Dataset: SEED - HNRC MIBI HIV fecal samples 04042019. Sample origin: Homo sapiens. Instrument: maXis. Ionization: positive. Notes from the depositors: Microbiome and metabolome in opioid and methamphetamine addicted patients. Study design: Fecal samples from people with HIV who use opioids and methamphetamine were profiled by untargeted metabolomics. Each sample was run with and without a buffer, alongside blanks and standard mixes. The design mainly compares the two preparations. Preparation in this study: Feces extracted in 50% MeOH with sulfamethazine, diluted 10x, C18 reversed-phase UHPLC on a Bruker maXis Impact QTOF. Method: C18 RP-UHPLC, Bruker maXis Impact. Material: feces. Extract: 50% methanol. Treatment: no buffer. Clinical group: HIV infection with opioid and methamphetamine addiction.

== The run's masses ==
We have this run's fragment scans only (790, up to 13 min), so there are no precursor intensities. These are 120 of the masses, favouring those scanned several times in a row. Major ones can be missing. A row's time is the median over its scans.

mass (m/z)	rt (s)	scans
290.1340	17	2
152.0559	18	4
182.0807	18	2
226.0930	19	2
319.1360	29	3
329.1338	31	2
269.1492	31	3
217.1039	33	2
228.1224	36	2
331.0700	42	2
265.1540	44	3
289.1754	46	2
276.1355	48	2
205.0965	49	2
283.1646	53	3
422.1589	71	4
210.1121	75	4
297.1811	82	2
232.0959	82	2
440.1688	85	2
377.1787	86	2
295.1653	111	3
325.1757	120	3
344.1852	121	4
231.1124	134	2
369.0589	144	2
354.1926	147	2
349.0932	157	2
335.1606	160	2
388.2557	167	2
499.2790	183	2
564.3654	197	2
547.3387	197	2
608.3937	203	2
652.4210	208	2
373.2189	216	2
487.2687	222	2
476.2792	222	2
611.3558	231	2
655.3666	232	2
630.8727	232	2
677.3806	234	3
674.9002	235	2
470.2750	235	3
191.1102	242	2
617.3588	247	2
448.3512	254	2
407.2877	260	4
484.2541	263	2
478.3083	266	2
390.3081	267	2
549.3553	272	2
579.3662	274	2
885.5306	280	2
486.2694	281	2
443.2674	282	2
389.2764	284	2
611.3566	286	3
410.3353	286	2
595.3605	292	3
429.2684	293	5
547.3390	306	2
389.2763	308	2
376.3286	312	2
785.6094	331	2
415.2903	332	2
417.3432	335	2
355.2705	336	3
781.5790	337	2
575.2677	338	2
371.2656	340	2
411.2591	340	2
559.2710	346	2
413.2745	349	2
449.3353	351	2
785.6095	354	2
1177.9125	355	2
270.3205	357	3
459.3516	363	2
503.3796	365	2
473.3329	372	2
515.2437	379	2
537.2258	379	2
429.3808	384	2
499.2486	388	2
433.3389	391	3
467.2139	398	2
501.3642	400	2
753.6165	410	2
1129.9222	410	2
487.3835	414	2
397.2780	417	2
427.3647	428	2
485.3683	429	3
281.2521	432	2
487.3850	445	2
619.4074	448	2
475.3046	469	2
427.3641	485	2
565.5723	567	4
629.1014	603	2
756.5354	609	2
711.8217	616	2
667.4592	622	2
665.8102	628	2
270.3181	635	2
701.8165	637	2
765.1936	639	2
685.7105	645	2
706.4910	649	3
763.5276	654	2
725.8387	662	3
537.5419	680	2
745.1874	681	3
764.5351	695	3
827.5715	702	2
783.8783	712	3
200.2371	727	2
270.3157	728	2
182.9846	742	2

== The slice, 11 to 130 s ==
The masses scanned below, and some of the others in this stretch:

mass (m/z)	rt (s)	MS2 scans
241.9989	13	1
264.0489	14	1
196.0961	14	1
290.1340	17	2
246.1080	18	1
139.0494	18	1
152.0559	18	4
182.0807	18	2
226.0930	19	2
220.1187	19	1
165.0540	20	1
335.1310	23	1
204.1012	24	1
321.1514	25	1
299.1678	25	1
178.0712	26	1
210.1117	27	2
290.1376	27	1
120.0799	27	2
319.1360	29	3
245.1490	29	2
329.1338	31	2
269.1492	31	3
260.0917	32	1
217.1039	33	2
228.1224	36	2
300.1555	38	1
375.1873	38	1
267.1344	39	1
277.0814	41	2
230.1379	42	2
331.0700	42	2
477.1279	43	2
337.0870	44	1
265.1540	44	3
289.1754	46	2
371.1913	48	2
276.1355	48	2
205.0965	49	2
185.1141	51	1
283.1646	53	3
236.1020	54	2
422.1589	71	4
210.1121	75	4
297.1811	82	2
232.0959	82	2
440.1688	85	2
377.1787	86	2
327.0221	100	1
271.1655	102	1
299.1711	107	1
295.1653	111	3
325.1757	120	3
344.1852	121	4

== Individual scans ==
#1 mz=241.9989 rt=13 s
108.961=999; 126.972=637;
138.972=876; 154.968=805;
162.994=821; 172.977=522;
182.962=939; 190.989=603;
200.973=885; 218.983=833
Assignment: Reads as inorganic or metal-containing ion. Confidence 0.80.

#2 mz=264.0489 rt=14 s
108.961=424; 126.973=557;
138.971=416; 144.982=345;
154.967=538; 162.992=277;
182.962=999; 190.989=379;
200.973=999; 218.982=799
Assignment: Tentative composition C8H11KN5O3+. Another ion of the same compound would help confirm this. Much of the strong signal is not assigned to this ion.

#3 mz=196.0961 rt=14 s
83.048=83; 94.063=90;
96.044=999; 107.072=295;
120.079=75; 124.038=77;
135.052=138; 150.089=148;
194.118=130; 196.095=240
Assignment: Composition C10H14NO3+; not identified further. Confidence 0.99.
Annotated peaks:
  83.048: C5H7O+
  96.044: C5H6NO+
  120.079: C8H10N+
  124.038: C6H6NO2+
  196.095: C10H14NO3+ (precursor)

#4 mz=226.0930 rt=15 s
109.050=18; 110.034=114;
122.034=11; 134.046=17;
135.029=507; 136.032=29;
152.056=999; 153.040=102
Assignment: Putatively Acyclovir (C8H11N5O3, [M+H]+): c12ncn(COCCO)c1nc(N)[nH]c2=O.
Annotated peaks:
  109.050: C4H5N4+
  110.034: C4H4N3O+
  122.034: C5H4N3O+
  135.029: C5H3N4O+
  152.056: C5H6N5O+ protonated guanine
  153.040: C5H5N4O2+

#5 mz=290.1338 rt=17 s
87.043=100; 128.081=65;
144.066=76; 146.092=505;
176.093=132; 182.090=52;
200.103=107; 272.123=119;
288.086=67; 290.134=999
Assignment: Tentative composition C11H20N3O6+. Confidence 0.63.
Annotated peaks:
  87.043: C4H7O2+
  128.081: C5H10N3O+
  144.066: C6H10NO3+
  146.092: C5H12N3O2+
  176.093: C7H14NO4+
  200.103: C8H14N3O3+
  272.123: C11H18N3O5+
  290.134: C11H20N3O6+ (precursor)

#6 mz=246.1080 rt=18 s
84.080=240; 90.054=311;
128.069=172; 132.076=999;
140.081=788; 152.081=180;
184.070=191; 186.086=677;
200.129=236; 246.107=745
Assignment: Composition C9H16N3O5+; not identified further. A better scan would help confirm this. Confidence 0.95.
Annotated peaks:
  84.080: C5H10N+
  90.054: C3H8NO2+
  132.076: C4H10N3O2+
  140.081: C6H10N3O+
  152.081: C7H10N3O+
  184.070: C7H10N3O3+
  186.086: C7H12N3O3+
  246.107: C9H16N3O5+ (precursor)

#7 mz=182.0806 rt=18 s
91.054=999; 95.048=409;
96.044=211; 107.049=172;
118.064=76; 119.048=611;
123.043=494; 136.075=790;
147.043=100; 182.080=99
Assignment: [M+H]+ of C9H11NO3. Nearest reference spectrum Tyrosine, NC(Cc1ccc(O)cc1)C(=O)O; the fit is partial, so an isomer is as likely.
Annotated peaks:
  91.054: C7H7+
  95.048: C6H7O+
  107.049: C7H7O+
  118.064: C8H8N+
  119.048: C8H7O+
  123.043: C7H7O2+
  136.075: C8H10NO+
  147.043: C9H7O2+
  182.080: C9H12NO3+ (precursor)

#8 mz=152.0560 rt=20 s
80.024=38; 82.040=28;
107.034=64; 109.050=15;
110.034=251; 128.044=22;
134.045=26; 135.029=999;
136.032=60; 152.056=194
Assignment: Putatively guanine (C5H5N5O, [M+H]+): Nc1nc(=O)c2[nH]cnc2[nH]1 Alternative with the same formula: Isoguanine (Nc1nc(=O)[nH]c2nc[nH]c12).
Annotated peaks:
  109.050: C4H5N4+
  110.034: C4H4N3O+
  134.045: C5H4N5+
  135.029: C5H3N4O+
  152.056: C5H6N5O+ (precursor)

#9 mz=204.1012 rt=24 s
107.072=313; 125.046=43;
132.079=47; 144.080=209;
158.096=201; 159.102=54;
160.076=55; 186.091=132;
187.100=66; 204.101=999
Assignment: Composition C12H14NO2+; not identified further. Confidence 0.99.
Annotated peaks:
  144.080: C10H10N+
  158.096: C11H12N+
  160.076: C10H10NO+
  186.091: C12H12NO+
  204.101: C12H14NO2+ (precursor)
Chance of each structure for C12H13NO2 [M+H]+:
  Cc1ccc(Cc2ccc(CO)o2)cn1 (in silico), p=0.11
  something else, p=0.89

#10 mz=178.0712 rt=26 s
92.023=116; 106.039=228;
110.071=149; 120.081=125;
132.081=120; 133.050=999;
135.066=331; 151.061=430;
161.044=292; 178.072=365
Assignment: Neutral losses: NH3 to 161.044, HNCO to 135.066, CH3NO to 133.050. No confident formula. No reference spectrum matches.

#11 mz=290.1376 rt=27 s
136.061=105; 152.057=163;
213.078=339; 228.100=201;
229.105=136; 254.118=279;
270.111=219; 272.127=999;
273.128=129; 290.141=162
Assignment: Tentative composition C16H20NO4+. Confidence 0.78.
Annotated peaks:
  136.061: C4H10NO4+
  228.100: C14H14NO2+
  254.118: C16H16NO2+
  272.127: C16H18NO3+
  290.141: C16H20NO4+ (precursor)

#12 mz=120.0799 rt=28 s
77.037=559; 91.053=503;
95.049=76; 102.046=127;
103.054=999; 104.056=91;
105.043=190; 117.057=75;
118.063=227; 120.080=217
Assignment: Composition C8H10N+; not identified further. Confidence 1.00.
Annotated peaks:
  77.037: C6H5+
  91.053: C7H7+
  103.054: C8H7+
  120.080: C8H10N+ (precursor)

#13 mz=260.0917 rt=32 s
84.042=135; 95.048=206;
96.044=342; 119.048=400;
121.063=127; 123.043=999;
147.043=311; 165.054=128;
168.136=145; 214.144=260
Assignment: Ion C14H14NO4+, likely [M+H]+ of C14H13NO4; structure open. Confidence 0.71.
Annotated peaks:
  95.048: C6H7O+
  96.044: C5H6NO+
  119.048: C8H7O+
  123.043: C7H7O2+
  147.043: C9H7O2+
  165.054: C9H9O3+

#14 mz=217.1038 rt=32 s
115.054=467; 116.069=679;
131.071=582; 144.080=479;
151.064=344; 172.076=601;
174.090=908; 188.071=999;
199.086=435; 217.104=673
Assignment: No confident formula. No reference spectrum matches.

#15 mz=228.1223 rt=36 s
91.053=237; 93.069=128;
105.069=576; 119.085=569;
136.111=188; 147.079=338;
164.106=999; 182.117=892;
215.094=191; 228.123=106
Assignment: Ion C11H18NO4+, likely [M+H]+ of C11H17NO4; structure open. Confidence 0.76.
Annotated peaks:
  91.053: C7H7+
  93.069: C7H9+
  105.069: C8H9+
  119.085: C9H11+
  136.111: C9H14N+
  164.106: C10H14NO+
  182.117: C10H16NO2+
  228.123: C11H18NO4+ (precursor)

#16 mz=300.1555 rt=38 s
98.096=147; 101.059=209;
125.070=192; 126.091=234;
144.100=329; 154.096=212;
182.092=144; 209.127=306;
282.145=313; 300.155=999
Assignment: Tentative composition C13H22N3O5+. Confidence 0.70.
Annotated peaks:
  98.096: C6H12N+
  101.059: C5H9O2+
  125.070: C6H9N2O+
  126.091: C7H12NO+
  144.100: C7H14NO2+
  154.096: C7H12N3O+
  182.092: C8H12N3O2+
  209.127: C11H17N2O2+
  282.145: C13H20N3O4+
  300.155: C13H22N3O5+ (precursor)

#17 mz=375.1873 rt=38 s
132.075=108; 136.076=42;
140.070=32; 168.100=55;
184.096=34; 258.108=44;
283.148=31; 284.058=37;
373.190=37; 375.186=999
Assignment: Formula candidates: C15H27N4O7+, score 0.22. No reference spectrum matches.

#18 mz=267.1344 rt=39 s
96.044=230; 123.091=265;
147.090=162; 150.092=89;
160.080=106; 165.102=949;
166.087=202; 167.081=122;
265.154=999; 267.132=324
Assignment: Tentative composition C13H19N2O4+. The call may need more than this one scan. Confidence 0.66.
Annotated peaks:
  96.044: C5H6NO+
  123.091: C7H11N2+
  147.090: C9H11N2+
  150.092: C9H12NO+
  165.102: C9H13N2O+
  166.087: C9H12NO2+
  167.081: C8H11N2O2+
  267.132: C13H19N2O4+ (precursor)

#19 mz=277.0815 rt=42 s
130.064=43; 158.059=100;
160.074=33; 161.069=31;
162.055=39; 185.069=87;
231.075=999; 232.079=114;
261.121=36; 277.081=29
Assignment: Ion C13H13N2O5+, likely [M+H]+ of C13H12N2O5; structure open. Confidence 0.88.
Annotated peaks:
  130.064: C9H8N+
  158.059: C10H8NO+
  185.069: C11H9N2O+
  231.075: C12H11N2O3+
  277.081: C13H13N2O5+ (precursor)

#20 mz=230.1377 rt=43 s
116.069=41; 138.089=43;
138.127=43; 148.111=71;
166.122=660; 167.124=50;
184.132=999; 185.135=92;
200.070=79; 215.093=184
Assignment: Ion C11H20NO4+, likely [M+H]+ of C11H19NO4; structure open. Confidence 0.95.
Annotated peaks:
  138.127: C9H16N+
  148.111: C10H14N+
  166.122: C10H16NO+
  184.132: C10H18NO2+

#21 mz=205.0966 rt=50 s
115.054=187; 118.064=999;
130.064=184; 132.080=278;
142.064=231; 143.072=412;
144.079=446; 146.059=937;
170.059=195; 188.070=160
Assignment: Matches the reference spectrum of Tryptophan. Formula C11H12N2O2, ion [M+H]+, structure NC(Cc1c[nH]c2ccccc12)C(=O)O.
Annotated peaks:
  115.054: C9H7+
  118.064: C8H8N+ from *c1c[nH]c2ccccc12
  130.064: C9H8N+ indolylmethyl (quinolinium)
  132.080: C9H10N+ from *Cc1c[nH]c2ccccc12
  142.064: C10H8N+
  144.079: C10H10N+
  146.059: C9H8NO+
  170.059: C11H8NO+
  188.070: C11H10NO2+

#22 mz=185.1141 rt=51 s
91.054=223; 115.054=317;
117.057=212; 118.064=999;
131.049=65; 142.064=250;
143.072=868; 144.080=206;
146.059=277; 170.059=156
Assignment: No confident formula. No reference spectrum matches.

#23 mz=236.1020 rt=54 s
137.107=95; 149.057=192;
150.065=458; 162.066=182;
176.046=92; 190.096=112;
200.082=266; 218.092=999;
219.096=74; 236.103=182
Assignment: Ion C11H14N3O3+, likely [M+H]+ of C11H13N3O3; structure open. Confidence 1.00.
Annotated peaks:
  137.107: C8H13N2+
  150.065: C7H8N3O+
  162.066: C8H8N3O+
  190.096: C10H12N3O+
  200.082: C11H10N3O+
  218.092: C11H12N3O2+
  236.103: C11H14N3O3+ (precursor)
Chance of each structure for C11H13N3O3 [M+H]+:
  O=C(O)CCCNc1nc2ccc(O)cc2[nH]1 (in silico), p=0.18
  something else, p=0.82

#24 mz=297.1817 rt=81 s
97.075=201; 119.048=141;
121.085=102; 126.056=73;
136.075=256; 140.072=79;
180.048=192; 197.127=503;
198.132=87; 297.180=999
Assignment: Ion C15H25N2O4+, likely [M+H]+ of C15H24N2O4; structure open. Confidence 0.76.
Annotated peaks:
  97.075: C5H9N2+
  119.048: C8H7O+
  121.085: C5H13O3+
  126.056: C6H8NO2+
  136.075: C8H10NO+
  140.072: C7H10NO2+
  197.127: C10H17N2O2+
  297.180: C15H25N2O4+ (precursor)

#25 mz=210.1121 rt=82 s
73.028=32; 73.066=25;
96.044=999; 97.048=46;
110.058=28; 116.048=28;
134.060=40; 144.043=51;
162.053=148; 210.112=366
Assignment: Tentative composition C11H16NO3+. Confidence 0.58.
Annotated peaks:
  96.044: C5H6NO+
  144.043: C9H6NO+
  162.053: C9H8NO2+
  210.112: C11H16NO3+ (precursor)
Chance of each structure for C11H15NO3 [M+H]+:
  6-(4-oxo-1-pyridinyl)hexanoic acid, O=C(O)CCCCCn1ccc(=O)cc1, p=0.11
  6-pyridin-3-yloxyhexanoic acid, O=C(O)CCCCCOc1cccnc1, p=0.05
  something else, p=0.84

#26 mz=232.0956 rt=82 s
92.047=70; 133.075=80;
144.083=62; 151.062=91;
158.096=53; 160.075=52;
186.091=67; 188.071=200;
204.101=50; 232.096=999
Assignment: Composition C13H14NO3+; not identified further. A better scan would help confirm this. Confidence 0.95.
Annotated peaks:
  158.096: C11H12N+
  160.075: C10H10NO+
  186.091: C12H12NO+
  188.071: C11H10NO2+
  204.101: C12H14NO2+
  232.096: C13H14NO3+ (precursor)

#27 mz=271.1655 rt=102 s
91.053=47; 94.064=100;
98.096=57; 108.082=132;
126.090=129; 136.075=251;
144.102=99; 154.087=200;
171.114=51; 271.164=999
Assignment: Ion C13H23N2O4+, likely [M+H]+ of C13H22N2O4; structure open. Confidence 0.76.
Annotated peaks:
  91.053: C7H7+
  94.064: C6H8N+
  98.096: C6H12N+
  108.082: C7H10N+
  126.090: C7H12NO+
  136.075: C8H10NO+
  144.102: C7H14NO2+
  154.087: C8H12NO2+
  171.114: C8H15N2O2+
  271.164: C13H23N2O4+ (precursor)
Chance of each structure for C13H22N2O4 [M+H]+:
  O=C(O)CCCCN=CCC=NCCCCC(=O)O (in silico), p=0.10
  something else, p=0.90

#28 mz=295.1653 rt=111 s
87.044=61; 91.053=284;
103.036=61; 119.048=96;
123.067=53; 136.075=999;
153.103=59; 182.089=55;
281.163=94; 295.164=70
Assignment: [M+H]+ of C15H22N2O4: H-Tyr-Leu-OH, CC(C)CC(NC(=O)C(N)Cc1ccc(O)cc1)C(=O)O, or an isomer much like it. Confidence 0.92. Likely class: Carboxylic acids and derivatives.
Annotated peaks:
  87.044: C4H7O2+
  91.053: C7H7+
  119.048: C8H7O+
  136.075: C8H10NO+
  153.103: C8H13N2O+
  295.164: C15H23N2O4+ (precursor)
Chance of each structure for C15H22N2O4 [M+H]+:
  H-Tyr-Leu-OH, CC(C)CC(NC(=O)C(N)Cc1ccc(O)cc1)C(=O)O, p=0.39
  H-Tyr-Ile-OH, CCC(C)C(NC(=O)C(N)Cc1ccc(O)cc1)C(=O)O, p=0.09
  something else, p=0.52

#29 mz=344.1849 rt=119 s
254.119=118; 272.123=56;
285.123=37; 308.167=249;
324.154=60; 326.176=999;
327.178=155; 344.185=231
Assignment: Composition C20H26NO4+; not identified further. Confidence 1.00.
Annotated peaks:
  254.119: C16H16NO2+
  308.167: C20H22NO2+
  326.176: C20H24NO3+
  344.185: C20H26NO4+ (precursor)

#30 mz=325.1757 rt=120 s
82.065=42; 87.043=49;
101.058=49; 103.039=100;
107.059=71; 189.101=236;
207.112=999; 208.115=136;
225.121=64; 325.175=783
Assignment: Tentative composition C16H25N2O5+. A better scan would help confirm this. Confidence 0.82.
Annotated peaks:
  82.065: C5H8N+
  87.043: C4H7O2+
  101.058: C5H9O2+
  103.039: C4H7O3+
  107.059: C6H7N2+
  189.101: C11H13N2O+
  207.112: C11H15N2O2+
  225.121: C11H17N2O3+
  325.175: C16H25N2O5+ (precursor)

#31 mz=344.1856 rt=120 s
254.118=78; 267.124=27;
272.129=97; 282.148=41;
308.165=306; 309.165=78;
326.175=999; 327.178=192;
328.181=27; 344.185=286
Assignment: [M+H]+ of C20H25NO4. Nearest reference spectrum 6beta-Naltrexol, Oc1ccc2c3c1OC1C(O)CCC4(O)C(C2)N(CC2CC2)CCC314; the fit is partial, so an isomer is as likely.
Annotated peaks:
  254.118: C16H16NO2+
  272.129: C16H18NO3+
  282.148: C18H20NO2+
  308.165: C20H22NO2+
  326.175: C20H24NO3+
  344.185: C20H26NO4+ (precursor)

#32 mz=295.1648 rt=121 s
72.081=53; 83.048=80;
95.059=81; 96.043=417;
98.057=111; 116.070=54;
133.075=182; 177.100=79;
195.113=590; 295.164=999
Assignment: Composition C15H23N2O4+; not identified further. A better scan would help confirm this. Confidence 0.96.
Annotated peaks:
  72.081: C4H10N+
  95.059: C5H7N2+
  96.043: C5H6NO+
  116.070: C5H10NO2+
  133.075: C8H9N2+
  177.100: C10H13N2O+
  195.113: C10H15N2O2+
  295.164: C15H23N2O4+ (precursor)

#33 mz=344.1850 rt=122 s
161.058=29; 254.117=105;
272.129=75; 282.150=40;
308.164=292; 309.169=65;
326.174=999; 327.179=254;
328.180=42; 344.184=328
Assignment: Level 3: C20H25NO4 | [M+H]+ | 6beta-Naltrexol or isomer | Oc1ccc2c3c1OC1C(O)CCC4(O)C(C2)N(CC2CC2)CCC314.
Annotated peaks:
  254.117: C16H16NO2+
  272.129: C16H18NO3+
  282.150: C18H20NO2+
  308.164: C20H22NO2+
  326.174: C20H24NO3+
  344.184: C20H26NO4+ (precursor)

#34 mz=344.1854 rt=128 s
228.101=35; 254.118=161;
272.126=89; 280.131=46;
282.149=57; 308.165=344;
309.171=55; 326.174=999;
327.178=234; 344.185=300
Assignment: Tentative: 6beta-Naltrexol (C20H25NO4, [M+H]+), C1CC1CN1CCC23c4c5ccc(O)c4OC2C(O)CCC3(O)C1C5, or a close isomer.
Annotated peaks:
  228.101: C14H14NO2+
  254.118: C16H16NO2+
  272.126: C16H18NO3+
  280.131: C18H18NO2+
  282.149: C18H20NO2+
  308.165: C20H22NO2+
  326.174: C20H24NO3+
  344.185: C20H26NO4+ (precursor)

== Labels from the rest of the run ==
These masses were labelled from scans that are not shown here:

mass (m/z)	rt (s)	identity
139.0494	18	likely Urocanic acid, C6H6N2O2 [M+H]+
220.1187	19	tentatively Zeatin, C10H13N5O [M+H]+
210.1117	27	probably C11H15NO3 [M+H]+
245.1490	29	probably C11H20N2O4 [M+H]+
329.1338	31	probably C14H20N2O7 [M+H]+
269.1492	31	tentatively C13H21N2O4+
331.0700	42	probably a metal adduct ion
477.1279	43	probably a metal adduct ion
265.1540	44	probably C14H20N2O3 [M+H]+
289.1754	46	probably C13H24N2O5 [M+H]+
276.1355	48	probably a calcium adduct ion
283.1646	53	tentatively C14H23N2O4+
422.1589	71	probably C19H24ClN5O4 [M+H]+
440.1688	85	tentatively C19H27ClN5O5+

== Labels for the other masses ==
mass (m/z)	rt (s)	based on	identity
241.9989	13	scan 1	probably an inorganic or metal-containing ion
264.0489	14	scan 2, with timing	probably [M+K]+ of the molecule that gives 226.0930 (putatively Acyclovir)
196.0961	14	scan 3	C10H14NO3+
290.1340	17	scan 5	tentatively C11H20N3O6+
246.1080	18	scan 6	probably C9H16N3O5+
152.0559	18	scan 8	putatively guanine or an isomer, C5H5N5O [M+H]+
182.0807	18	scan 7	tentatively Tyrosine or an isomer, C9H11NO3 [M+H]+
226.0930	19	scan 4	putatively Acyclovir, C8H11N5O3 [M+H]+
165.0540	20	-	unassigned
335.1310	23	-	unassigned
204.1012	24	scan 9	C12H14NO2+
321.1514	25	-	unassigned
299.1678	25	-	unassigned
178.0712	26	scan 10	unassigned
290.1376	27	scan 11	tentatively C16H20NO4+
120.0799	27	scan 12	C8H10N+
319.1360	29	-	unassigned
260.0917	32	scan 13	probably C14H13NO4 [M+H]+
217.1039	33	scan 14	unassigned
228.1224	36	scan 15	probably C11H17NO4 [M+H]+
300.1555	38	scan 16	tentatively C13H22N3O5+
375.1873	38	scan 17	unassigned
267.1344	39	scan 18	tentatively C13H19N2O4+
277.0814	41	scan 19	probably C13H12N2O5 [M+H]+
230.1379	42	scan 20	probably C11H19NO4 [M+H]+
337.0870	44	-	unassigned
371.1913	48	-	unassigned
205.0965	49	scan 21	putatively Tryptophan, C11H12N2O2 [M+H]+
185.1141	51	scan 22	unassigned
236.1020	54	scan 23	probably C11H13N3O3 [M+H]+
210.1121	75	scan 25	tentatively C11H16NO3+
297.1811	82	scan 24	probably C15H24N2O4 [M+H]+
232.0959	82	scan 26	probably C13H14NO3+
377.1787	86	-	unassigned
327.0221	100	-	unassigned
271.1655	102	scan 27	probably C13H22N2O4 [M+H]+
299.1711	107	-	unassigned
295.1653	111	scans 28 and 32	H-Tyr-Leu-OH or an isomer, C15H22N2O4 [M+H]+
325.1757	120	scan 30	tentatively C16H25N2O5+
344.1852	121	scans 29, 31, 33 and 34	tentatively 6beta-Naltrexol or an isomer, C20H25NO4 [M+H]+

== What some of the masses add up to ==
- At 19 s, 2 masses probably come from one molecule, putatively Acyclovir (C8H11N5O3): 226.0930 [M+H]+ and 264.0489 [M+K]+.